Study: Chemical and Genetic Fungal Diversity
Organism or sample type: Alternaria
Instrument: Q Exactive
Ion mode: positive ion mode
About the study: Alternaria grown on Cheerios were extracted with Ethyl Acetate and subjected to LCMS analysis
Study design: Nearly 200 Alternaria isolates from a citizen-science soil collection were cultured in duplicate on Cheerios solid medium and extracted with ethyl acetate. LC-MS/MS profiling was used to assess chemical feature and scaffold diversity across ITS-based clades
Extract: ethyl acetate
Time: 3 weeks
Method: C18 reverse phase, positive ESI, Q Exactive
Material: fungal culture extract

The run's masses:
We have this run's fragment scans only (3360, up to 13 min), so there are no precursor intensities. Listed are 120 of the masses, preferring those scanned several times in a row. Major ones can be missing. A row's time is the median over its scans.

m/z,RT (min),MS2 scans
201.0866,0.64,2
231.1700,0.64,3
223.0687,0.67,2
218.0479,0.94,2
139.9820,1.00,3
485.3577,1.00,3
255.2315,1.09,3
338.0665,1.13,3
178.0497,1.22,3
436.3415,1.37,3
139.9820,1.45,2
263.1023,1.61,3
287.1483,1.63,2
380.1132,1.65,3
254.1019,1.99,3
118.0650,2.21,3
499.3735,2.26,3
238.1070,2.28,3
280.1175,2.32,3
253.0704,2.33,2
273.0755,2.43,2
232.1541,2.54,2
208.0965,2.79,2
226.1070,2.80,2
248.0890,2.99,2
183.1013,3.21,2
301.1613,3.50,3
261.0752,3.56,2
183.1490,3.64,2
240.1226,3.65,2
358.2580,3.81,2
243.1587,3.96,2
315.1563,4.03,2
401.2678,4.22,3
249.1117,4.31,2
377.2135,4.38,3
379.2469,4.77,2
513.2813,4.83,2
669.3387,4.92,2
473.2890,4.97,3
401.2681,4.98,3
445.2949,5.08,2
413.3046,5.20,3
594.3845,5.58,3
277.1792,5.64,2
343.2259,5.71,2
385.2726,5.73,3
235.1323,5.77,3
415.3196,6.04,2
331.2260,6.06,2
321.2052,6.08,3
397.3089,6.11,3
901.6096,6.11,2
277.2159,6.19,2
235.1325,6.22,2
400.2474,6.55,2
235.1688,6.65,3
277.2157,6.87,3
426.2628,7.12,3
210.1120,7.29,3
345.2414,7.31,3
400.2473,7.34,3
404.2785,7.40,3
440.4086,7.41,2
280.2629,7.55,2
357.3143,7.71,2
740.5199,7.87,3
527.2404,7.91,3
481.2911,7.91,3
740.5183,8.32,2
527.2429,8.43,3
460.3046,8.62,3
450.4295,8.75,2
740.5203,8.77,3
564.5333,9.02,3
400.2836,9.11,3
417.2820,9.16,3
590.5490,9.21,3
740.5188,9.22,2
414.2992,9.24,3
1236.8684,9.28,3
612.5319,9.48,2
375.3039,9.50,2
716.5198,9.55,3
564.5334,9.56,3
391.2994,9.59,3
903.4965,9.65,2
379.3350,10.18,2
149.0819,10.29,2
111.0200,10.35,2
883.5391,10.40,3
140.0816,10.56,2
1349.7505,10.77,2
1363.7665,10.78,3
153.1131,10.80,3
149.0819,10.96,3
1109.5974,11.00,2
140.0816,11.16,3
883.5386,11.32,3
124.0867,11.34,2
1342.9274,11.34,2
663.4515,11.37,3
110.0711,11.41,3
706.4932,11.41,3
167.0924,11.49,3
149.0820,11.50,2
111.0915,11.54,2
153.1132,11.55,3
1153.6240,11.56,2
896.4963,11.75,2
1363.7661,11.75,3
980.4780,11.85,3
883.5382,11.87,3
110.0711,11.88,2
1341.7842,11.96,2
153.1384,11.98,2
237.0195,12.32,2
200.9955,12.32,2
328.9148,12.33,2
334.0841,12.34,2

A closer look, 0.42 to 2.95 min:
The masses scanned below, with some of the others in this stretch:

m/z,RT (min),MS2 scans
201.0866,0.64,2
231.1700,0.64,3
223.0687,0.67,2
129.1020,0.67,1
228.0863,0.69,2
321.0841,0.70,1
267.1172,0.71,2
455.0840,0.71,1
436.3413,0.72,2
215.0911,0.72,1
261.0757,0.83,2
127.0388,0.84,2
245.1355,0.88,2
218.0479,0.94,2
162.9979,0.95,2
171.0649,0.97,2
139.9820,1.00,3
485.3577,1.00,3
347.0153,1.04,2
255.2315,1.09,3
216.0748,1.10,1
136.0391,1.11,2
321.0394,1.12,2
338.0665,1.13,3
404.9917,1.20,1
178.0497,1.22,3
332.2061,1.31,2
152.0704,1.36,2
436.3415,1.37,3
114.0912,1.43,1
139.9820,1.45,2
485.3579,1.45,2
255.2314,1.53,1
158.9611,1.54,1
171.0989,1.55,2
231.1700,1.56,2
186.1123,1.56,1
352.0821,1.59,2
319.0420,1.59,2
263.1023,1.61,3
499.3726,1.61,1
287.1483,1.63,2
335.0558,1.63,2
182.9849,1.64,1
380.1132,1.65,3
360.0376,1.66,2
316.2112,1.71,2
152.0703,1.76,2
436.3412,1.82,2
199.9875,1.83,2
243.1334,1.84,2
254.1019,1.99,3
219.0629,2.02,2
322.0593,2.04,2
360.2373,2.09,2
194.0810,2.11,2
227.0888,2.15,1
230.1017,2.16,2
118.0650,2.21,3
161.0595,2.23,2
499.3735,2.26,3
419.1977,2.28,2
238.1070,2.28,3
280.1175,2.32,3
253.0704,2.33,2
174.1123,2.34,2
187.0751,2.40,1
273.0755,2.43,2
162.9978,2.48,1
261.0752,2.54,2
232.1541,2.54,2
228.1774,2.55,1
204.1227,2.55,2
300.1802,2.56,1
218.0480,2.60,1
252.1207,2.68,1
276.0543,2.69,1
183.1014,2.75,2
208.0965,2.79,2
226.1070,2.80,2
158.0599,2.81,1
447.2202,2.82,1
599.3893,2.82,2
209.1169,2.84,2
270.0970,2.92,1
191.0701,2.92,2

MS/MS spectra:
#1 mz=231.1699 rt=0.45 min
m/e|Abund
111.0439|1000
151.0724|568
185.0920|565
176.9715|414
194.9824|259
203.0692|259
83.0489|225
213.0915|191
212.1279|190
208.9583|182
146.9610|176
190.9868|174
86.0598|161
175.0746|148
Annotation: Ion formula C11H23N2O3+; adduct and structure open. A better scan would help confirm this.

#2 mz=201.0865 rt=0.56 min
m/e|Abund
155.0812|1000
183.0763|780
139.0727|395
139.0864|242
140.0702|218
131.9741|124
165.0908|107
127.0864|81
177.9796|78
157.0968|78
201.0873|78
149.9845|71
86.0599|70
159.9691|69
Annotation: Ion C8H13N2O4+, likely [M+H]+ of C8H12N2O4; structure open. Estimated probability 0.76.
Assigned peaks: 86.0599 C4H8NO+; 127.0864 C6H11N2O+ (C2H2O3 lost); 139.0864 C7H11N2O+ (CH2O3 lost); 140.0702 C7H10NO2+ (CH3NO2 lost); 155.0812 C7H11N2O2+ (CH2O2 lost); 157.0968 C7H13N2O2+ (CO2 lost); 183.0763 C8H11N2O3+ (H2O lost); 201.0873 C8H13N2O4+ precursor

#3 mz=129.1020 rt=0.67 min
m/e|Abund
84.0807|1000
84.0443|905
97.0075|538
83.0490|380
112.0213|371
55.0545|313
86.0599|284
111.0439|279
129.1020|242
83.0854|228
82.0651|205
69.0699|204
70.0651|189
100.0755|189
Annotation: Ion C6H13N2O+, likely [M+H]+ of C6H12N2O; structure open. Estimated probability 0.77.
Assigned peaks: 55.0545 C4H7+ (C2H6N2O lost); 69.0699 C5H9+ (CH4N2O lost); 70.0651 C4H8N+ (C2H5NO lost); 82.0651 C5H8N+ (CH5NO lost); 83.0490 C5H7O+ (CH6N2 lost); 84.0443 C4H6NO+ (C2H7N lost); 84.0807 C5H10N+ (CH3NO lost); 86.0599 C4H8NO+ (C2H5N lost); 100.0755 C5H10NO+ (CH3N lost); 129.1020 C6H13N2O+ precursor

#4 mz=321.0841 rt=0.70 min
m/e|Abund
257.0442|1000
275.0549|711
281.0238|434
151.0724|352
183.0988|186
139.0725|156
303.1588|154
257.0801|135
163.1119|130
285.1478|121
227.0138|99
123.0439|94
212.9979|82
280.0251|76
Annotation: By mass alone: 123.0439 C7H7O2+.

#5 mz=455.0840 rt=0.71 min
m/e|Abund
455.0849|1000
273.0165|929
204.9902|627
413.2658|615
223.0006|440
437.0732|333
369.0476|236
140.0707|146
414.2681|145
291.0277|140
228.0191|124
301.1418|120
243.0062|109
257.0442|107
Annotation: Mass differences fit H2O to 437.0732. By mass alone: 140.0707 C7H10NO2+.

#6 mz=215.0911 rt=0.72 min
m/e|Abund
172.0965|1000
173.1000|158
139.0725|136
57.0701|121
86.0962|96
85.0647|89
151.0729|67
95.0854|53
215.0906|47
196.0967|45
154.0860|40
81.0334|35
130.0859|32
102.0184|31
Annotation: Ion formula C10H15O5+; adduct and structure open. A better scan would help confirm this. Some main peaks are unassigned, so the spectrum may be mixed.

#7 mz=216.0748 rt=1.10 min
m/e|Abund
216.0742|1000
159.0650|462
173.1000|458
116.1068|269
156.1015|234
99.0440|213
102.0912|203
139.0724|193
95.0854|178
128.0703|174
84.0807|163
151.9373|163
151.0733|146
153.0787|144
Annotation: By mass alone: 159.0650 C7H11O4+, 99.0440 C5H7O2+, 95.0854 C7H11+, 84.0807 C5H10N+.

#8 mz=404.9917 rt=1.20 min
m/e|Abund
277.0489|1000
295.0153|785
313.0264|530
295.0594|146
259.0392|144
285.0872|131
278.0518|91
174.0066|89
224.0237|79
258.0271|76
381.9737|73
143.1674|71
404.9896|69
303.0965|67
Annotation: Tentative formulas, best first: C18H11ClO7P+ 0.11.

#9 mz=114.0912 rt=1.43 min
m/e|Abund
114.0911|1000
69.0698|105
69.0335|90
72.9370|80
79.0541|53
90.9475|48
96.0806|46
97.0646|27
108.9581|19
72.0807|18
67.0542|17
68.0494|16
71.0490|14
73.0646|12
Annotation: [M+H]+ of C6H11NO, probably Caprolactam, OC1=NCCCCC1. Estimated probability 0.72.
Assigned peaks: 67.0542 C5H7+ (CH5NO lost); 68.0494 C4H6N+ (C2H6O lost); 69.0335 C4H5O+ (C2H7N lost); 69.0698 C5H9+ (CH3NO lost); 71.0490 C4H7O+ (C2H5N lost); 72.0807 C4H10N+ (C2H2O lost); 73.0646 C4H9O+ (C2H3N lost); 79.0541 C6H7+ (H2O + NH3 lost); 96.0806 C6H10N+ (H2O lost); 97.0646 C6H9O+ (NH3 lost); 114.0911 C6H12NO+ precursor
Possible structures (probability): Caprolactam, OC1=NCCCCC1 as [M+H]+ (0.72); Aminocaproic acid, NCCCCCC(=O)O as [M+H-H2O]+ (0.08); none of these (0.20)

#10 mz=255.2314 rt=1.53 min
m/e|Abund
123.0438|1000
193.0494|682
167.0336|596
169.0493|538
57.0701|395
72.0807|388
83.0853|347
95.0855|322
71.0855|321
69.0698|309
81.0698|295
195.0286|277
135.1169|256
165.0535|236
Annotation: Ion formula C16H31O2+; adduct and structure open.

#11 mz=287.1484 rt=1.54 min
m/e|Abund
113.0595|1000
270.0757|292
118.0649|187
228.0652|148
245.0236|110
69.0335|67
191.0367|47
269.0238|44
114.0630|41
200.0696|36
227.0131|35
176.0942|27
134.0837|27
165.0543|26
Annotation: [M+H]+ of C14H22O6; best candidate, uncertain: C=C(C)C(=O)OCCOCCOCCOC(=O)C(=C)C. Estimated probability 0.60.
Assigned peaks: 69.0335 C4H5O+; 113.0595 C6H9O2+
Possible structures for C14H22O6 [M+H]+ (probability): C=C(C)C(=O)OCCOCCOCCOC(=O)C(=C)C (0.60); none of these (0.40)

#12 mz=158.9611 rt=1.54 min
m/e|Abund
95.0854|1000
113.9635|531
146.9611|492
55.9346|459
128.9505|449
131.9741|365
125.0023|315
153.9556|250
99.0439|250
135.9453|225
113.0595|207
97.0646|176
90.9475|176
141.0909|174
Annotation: Likely iron adduct ion: FeC3H5NO3+. Estimated probability 0.97.

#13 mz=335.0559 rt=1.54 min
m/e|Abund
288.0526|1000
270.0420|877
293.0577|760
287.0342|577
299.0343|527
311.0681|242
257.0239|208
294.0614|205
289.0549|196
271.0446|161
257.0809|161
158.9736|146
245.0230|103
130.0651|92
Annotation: Ion C13H17Cl2N2O4+, likely [M+H]+ of C13H16Cl2N2O4; structure open.

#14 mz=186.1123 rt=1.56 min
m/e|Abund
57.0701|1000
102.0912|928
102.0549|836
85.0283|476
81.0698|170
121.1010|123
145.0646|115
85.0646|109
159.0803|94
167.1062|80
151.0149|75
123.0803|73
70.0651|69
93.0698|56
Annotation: Ion C9H16NO3+, likely [M+H]+ of C9H15NO3; structure open. Estimated probability 0.82.
Assigned peaks: 57.0701 C4H9+; 70.0651 C4H8N+; 81.0698 C6H9+; 85.0283 C4H5O2+; 85.0646 C5H9O+; 93.0698 C7H9+ (C2H7NO3 lost); 102.0549 C4H8NO2+ (C5H8O lost); 102.0912 C5H12NO+ (C4H4O2 lost); 123.0803 C8H11O+ (CH5NO2 lost)
Possible structures for C9H15NO3 [M+H]+ (probability): CC(=O)CC(=O)NC(=O)CC(C)C (in silico) (0.07); 2-methyl-N-(3-oxobutanoyl)butanamide, CCC(C)C(=O)NC(=O)CC(C)=O (0.06); N-(3-oxobutanoyl)pentanamide, CCCCC(=O)NC(=O)CC(C)=O (0.04); none of these (0.83)

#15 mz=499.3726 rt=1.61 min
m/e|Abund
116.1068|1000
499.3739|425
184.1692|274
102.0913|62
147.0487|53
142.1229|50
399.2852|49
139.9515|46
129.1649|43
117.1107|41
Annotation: Tentative composition C27H51N2O6+. Estimated probability 0.73.
Assigned peaks: 102.0913 C5H12NO+; 116.1068 C6H14NO+; 142.1229 C8H16NO+; 184.1692 C11H22NO+; 399.2852 C21H39N2O5+; 499.3739 C27H51N2O6+ precursor

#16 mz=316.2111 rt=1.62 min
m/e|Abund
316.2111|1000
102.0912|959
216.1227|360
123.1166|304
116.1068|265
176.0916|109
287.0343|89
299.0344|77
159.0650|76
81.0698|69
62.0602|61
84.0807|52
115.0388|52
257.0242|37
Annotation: [M+H]+ of C16H29NO5; a weak lead is COC(=O)CCC(=O)OCCN1C(C)(C)CC(O)CC1(C)C or something close to it. Estimated probability 0.52.
Assigned peaks: 62.0602 C2H8NO+; 81.0698 C6H9+; 84.0807 C5H10N+; 102.0912 C5H12NO+; 115.0388 C5H7O3+; 116.1068 C6H14NO+; 123.1166 C9H15+; 159.0650 C7H11O4+; 176.0916 C7H14NO4+; 216.1227 C10H18NO4+; 316.2111 C16H30NO5+ precursor
Possible structures for C16H29NO5 [M+H]+ (probability): COC(=O)CCC(=O)OCCN1C(C)(C)CC(O)CC1(C)C (0.17); C=C(CC(=O)OC)OOCCN1C(C)(C)CC(O)CC1(C)C (0.06); COC(=O)CCC(=O)OCCN1C(C)(C)CCC(O)C1(C)C (0.05); COC(=O)CCC(=O)OC1CC(C)(C)N(CCO)C(C)(C)C1 (in silico) (0.03); none of these (0.69)

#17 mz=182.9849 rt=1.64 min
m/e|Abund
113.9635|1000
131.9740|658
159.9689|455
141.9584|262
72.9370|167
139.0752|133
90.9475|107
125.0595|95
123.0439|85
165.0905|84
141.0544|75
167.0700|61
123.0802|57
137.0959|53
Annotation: Likely iron adduct ion: FeC5H7N2O2+. A better scan would help confirm this. Estimated probability 0.92.

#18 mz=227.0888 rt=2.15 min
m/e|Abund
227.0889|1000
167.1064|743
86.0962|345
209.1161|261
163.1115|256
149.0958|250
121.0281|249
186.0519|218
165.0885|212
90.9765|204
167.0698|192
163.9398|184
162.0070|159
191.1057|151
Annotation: No confident match or formula.

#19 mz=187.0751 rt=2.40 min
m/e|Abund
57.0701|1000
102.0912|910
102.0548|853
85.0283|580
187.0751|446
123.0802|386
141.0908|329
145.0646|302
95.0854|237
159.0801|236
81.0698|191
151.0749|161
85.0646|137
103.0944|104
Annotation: Tentative composition C12H11O2+.

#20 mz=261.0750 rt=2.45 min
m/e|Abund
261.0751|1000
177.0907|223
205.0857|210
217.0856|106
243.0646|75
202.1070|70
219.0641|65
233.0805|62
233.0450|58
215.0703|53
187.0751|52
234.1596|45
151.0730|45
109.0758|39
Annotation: Mass differences fit H2O to 243.0646, CO to 233.0805, C2H2O to 219.0641, CO2 to 217.0856. Tentative formulas, best first: C14H13O5+ 0.95. If right, neutral C14H12O5, [M+H]+. Under C14H13O5+: fragments: 243.0646 C14H11O4+, 233.0805 C13H13O4+, 219.0641 C12H11O4+, 217.0856 C13H13O3+, 215.0703 C13H11O3+, 205.0857 C12H13O3+, 187.0751 C12H11O2+, 177.0907 C11H13O2+.

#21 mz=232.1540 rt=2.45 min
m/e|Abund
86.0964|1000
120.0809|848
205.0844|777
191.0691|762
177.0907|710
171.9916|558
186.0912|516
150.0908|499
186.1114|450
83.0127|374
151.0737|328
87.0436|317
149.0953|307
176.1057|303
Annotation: Tentative composition C11H22NO4+. Estimated probability 0.58.
Assigned peaks: 83.0127 C4H3O2+; 87.0436 C4H7O2+; 149.0953 C10H13O+; 150.0908 C9H12NO+; 186.1114 C9H16NO3+ (C2H6O lost)

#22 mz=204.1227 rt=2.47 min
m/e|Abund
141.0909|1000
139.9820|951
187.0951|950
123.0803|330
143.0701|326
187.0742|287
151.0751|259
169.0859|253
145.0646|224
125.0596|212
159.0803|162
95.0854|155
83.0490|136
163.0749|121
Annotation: Ion C9H18NO4+, likely [M+NH4]+ of C9H14O4; structure open.

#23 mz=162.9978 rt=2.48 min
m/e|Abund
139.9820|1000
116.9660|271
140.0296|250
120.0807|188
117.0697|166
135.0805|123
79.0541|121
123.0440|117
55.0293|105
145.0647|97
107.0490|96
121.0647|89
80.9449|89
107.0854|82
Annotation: Reads as inorganic or metal-containing ion. A better scan would help confirm this. Estimated probability 0.78.

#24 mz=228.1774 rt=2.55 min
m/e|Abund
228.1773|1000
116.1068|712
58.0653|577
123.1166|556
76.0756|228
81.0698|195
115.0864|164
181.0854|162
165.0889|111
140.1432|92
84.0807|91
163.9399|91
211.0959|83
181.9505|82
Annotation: By mass alone: 140.1432 C9H18N+, 123.1166 C9H15+, 84.0807 C5H10N+, 81.0698 C6H9+, 58.0653 C3H8N+.

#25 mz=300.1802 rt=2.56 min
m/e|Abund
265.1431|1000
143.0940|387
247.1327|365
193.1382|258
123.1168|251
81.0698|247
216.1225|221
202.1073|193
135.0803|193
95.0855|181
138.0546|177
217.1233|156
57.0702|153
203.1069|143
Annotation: Tentative composition C15H26NO5+. Estimated probability 0.84.
Assigned peaks: 57.0702 C4H9+; 81.0698 C6H9+; 95.0855 C7H11+; 123.1168 C9H15+; 135.0803 C9H11O+; 202.1073 C9H16NO4+ (C6H10O lost); 203.1069 C13H15O2+; 216.1225 C10H18NO4+ (C5H8O lost); 247.1327 C15H19O3+ (2 H2O + NH3 lost); 265.1431 C15H21O4+ (H2O + NH3 lost)

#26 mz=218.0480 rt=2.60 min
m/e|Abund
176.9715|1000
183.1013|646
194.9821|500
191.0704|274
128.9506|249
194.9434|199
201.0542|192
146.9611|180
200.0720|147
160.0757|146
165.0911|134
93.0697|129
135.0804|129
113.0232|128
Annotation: By mass alone: 113.0232 C5H5O3+, 93.0697 C7H9+.

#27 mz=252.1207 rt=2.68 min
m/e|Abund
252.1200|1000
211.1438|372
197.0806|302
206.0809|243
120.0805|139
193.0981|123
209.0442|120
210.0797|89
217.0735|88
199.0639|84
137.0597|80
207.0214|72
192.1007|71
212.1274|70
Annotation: Tentative composition C11H19NNaO4+. Another ion of the same compound would help confirm this.

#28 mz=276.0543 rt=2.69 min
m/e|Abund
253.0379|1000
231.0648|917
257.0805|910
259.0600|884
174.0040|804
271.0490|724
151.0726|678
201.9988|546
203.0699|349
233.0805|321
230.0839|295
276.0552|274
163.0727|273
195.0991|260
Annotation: Unassigned.

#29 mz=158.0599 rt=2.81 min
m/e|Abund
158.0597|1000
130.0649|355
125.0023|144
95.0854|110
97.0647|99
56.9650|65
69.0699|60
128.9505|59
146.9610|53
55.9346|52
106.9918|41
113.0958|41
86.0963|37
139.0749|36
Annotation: Tentative composition C10H8NO+.

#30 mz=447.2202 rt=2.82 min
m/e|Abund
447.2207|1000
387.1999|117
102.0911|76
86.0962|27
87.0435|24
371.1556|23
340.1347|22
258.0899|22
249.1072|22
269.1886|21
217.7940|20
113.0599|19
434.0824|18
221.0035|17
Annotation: [M+Na]+ of C20H32N4O6; a weak lead is Trichocyclodipeptide C, CC(=O)NCCCC1NC(=O)C(CCCNC(=O)C=C(C)CCOC(C)=O)NC1=O or something close to it. A better scan would help confirm this. Estimated probability 0.65.
Assigned peaks: 86.0962 C5H12N+; 87.0435 C4H7O2+; 102.0911 C5H12NO+; 113.0599 C6H9O2+; 221.0035 C6H4N3NaO5+•; 249.1072 C9H17N2O6+; 340.1347 C12H21N4NaO6+•; 371.1556 C18H24N2NaO5+ (C2H8N2O lost); 387.1999 C18H28N4NaO4+ (C2H4O2 lost); 447.2207 C20H32N4NaO6+ precursor

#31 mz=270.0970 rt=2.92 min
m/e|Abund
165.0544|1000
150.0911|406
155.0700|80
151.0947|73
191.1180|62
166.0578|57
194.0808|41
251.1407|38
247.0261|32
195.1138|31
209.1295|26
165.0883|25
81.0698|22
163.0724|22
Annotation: Tentative composition C12H16NO6+. Estimated probability 0.51.
Assigned peaks: 150.0911 C9H12NO+; 155.0700 C8H11O3+; 165.0544 C9H9O3+; 194.0808 C10H12NO3+ (C2H4O3 lost)

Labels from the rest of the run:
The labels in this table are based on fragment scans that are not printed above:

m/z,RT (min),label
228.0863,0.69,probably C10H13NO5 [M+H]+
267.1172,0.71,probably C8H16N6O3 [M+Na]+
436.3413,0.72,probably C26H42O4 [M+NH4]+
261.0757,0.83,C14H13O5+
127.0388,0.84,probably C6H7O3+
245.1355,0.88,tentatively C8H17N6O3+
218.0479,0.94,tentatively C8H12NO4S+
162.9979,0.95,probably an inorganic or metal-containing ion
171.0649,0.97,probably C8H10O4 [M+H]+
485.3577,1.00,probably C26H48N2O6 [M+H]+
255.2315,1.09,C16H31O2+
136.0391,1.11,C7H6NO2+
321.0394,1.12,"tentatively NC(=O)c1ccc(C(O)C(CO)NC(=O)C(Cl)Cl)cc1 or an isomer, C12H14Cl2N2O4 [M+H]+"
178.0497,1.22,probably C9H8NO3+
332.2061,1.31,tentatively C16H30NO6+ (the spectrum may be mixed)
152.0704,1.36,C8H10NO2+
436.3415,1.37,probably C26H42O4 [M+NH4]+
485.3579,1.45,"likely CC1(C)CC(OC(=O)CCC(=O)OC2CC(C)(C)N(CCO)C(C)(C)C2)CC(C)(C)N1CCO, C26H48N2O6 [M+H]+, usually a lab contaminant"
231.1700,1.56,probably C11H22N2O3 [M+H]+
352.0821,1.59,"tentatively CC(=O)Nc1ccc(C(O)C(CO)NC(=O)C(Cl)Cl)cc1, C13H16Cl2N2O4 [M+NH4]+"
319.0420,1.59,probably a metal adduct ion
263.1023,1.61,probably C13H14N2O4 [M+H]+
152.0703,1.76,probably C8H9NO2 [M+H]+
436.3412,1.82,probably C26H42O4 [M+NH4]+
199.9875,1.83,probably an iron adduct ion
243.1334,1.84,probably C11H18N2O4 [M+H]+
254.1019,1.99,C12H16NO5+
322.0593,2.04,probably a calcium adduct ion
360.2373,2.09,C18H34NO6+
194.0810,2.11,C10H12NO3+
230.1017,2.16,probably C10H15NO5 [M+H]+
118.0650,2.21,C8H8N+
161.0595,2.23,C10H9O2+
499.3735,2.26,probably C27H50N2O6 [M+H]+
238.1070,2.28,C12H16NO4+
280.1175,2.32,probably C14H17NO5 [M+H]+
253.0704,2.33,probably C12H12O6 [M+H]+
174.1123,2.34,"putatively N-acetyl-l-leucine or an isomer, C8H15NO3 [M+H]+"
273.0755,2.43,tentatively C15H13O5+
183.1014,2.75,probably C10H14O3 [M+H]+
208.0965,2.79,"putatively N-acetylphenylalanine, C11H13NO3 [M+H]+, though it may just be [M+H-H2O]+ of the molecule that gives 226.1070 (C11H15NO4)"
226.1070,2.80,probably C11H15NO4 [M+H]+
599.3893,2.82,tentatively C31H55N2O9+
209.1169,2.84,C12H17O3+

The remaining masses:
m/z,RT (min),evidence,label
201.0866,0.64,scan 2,probably C8H12N2O4 [M+H]+
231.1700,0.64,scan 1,probably C11H23N2O3+
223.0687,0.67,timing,probably [M+Na]+ of the molecule that gives 201.0866 (C8H12N2O4)
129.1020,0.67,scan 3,probably C6H12N2O [M+H]+
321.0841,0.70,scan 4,unlabelled
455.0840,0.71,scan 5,unlabelled
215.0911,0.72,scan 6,probably C10H15O5+ (the spectrum may be mixed)
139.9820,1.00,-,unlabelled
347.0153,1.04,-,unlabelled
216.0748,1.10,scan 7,unlabelled
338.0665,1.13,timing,probably [M+NH4]+ of the molecule that gives 321.0394 (tentatively NC(=O)c1ccc(C(O)C(CO)NC(=O)C(Cl)Cl)cc1 or an isomer)
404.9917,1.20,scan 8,unlabelled
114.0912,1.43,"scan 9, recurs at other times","likely Caprolactam, C6H11NO [M+H]+, usually a lab contaminant (perhaps background, or a peak's tail)"
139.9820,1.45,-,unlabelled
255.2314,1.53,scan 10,probably C16H31O2+
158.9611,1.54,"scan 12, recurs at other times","probably an iron adduct ion (perhaps background, or a peak's tail)"
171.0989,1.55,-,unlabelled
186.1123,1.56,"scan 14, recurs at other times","probably C9H15NO3 [M+H]+ (perhaps background, or a peak's tail)"
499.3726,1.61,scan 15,tentatively C27H51N2O6+
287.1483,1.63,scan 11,"tentatively C=C(C)C(=O)OCCOCCOCCOC(=O)C(=C)C, C14H22O6 [M+H]+, usually a lab contaminant"
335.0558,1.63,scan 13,probably C13H16Cl2N2O4 [M+H]+
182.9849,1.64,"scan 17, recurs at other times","probably an iron adduct ion (perhaps background, or a peak's tail)"
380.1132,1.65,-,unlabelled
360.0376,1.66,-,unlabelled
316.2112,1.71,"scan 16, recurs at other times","tentatively COC(=O)CCC(=O)OCCN1C(C)(C)CC(O)CC1(C)C or an isomer, C16H29NO5 [M+H]+, usually a lab contaminant (perhaps background, or a peak's tail)"
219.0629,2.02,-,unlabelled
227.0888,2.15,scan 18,unlabelled
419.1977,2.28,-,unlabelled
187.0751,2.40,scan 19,tentatively C12H11O2+
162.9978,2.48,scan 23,probably an inorganic or metal-containing ion
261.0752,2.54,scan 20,unlabelled
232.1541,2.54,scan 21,tentatively C11H22NO4+
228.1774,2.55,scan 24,unlabelled
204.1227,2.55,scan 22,probably C9H14O4 [M+NH4]+
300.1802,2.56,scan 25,tentatively C15H26NO5+
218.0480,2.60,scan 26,unlabelled
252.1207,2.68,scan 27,tentatively C11H19NNaO4+
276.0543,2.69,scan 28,unlabelled
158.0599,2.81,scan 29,tentatively C10H8NO+
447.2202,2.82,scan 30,"tentatively Trichocyclodipeptide C or an isomer, C20H32N4O6 [M+Na]+"
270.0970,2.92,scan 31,tentatively C12H16NO6+
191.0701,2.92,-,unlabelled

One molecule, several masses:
- At 0.64 min, 2 masses probably come from one molecule, C8H12N2O4: 201.0866 [M+H]+ and 223.0687 [M+Na]+.
- At 1.12 min, 2 masses probably come from one molecule, tentatively NC(=O)c1ccc(C(O)C(CO)NC(=O)C(Cl)Cl)cc1 or an isomer (C12H14Cl2N2O4): 321.0394 [M+H]+ and 338.0665 [M+NH4]+.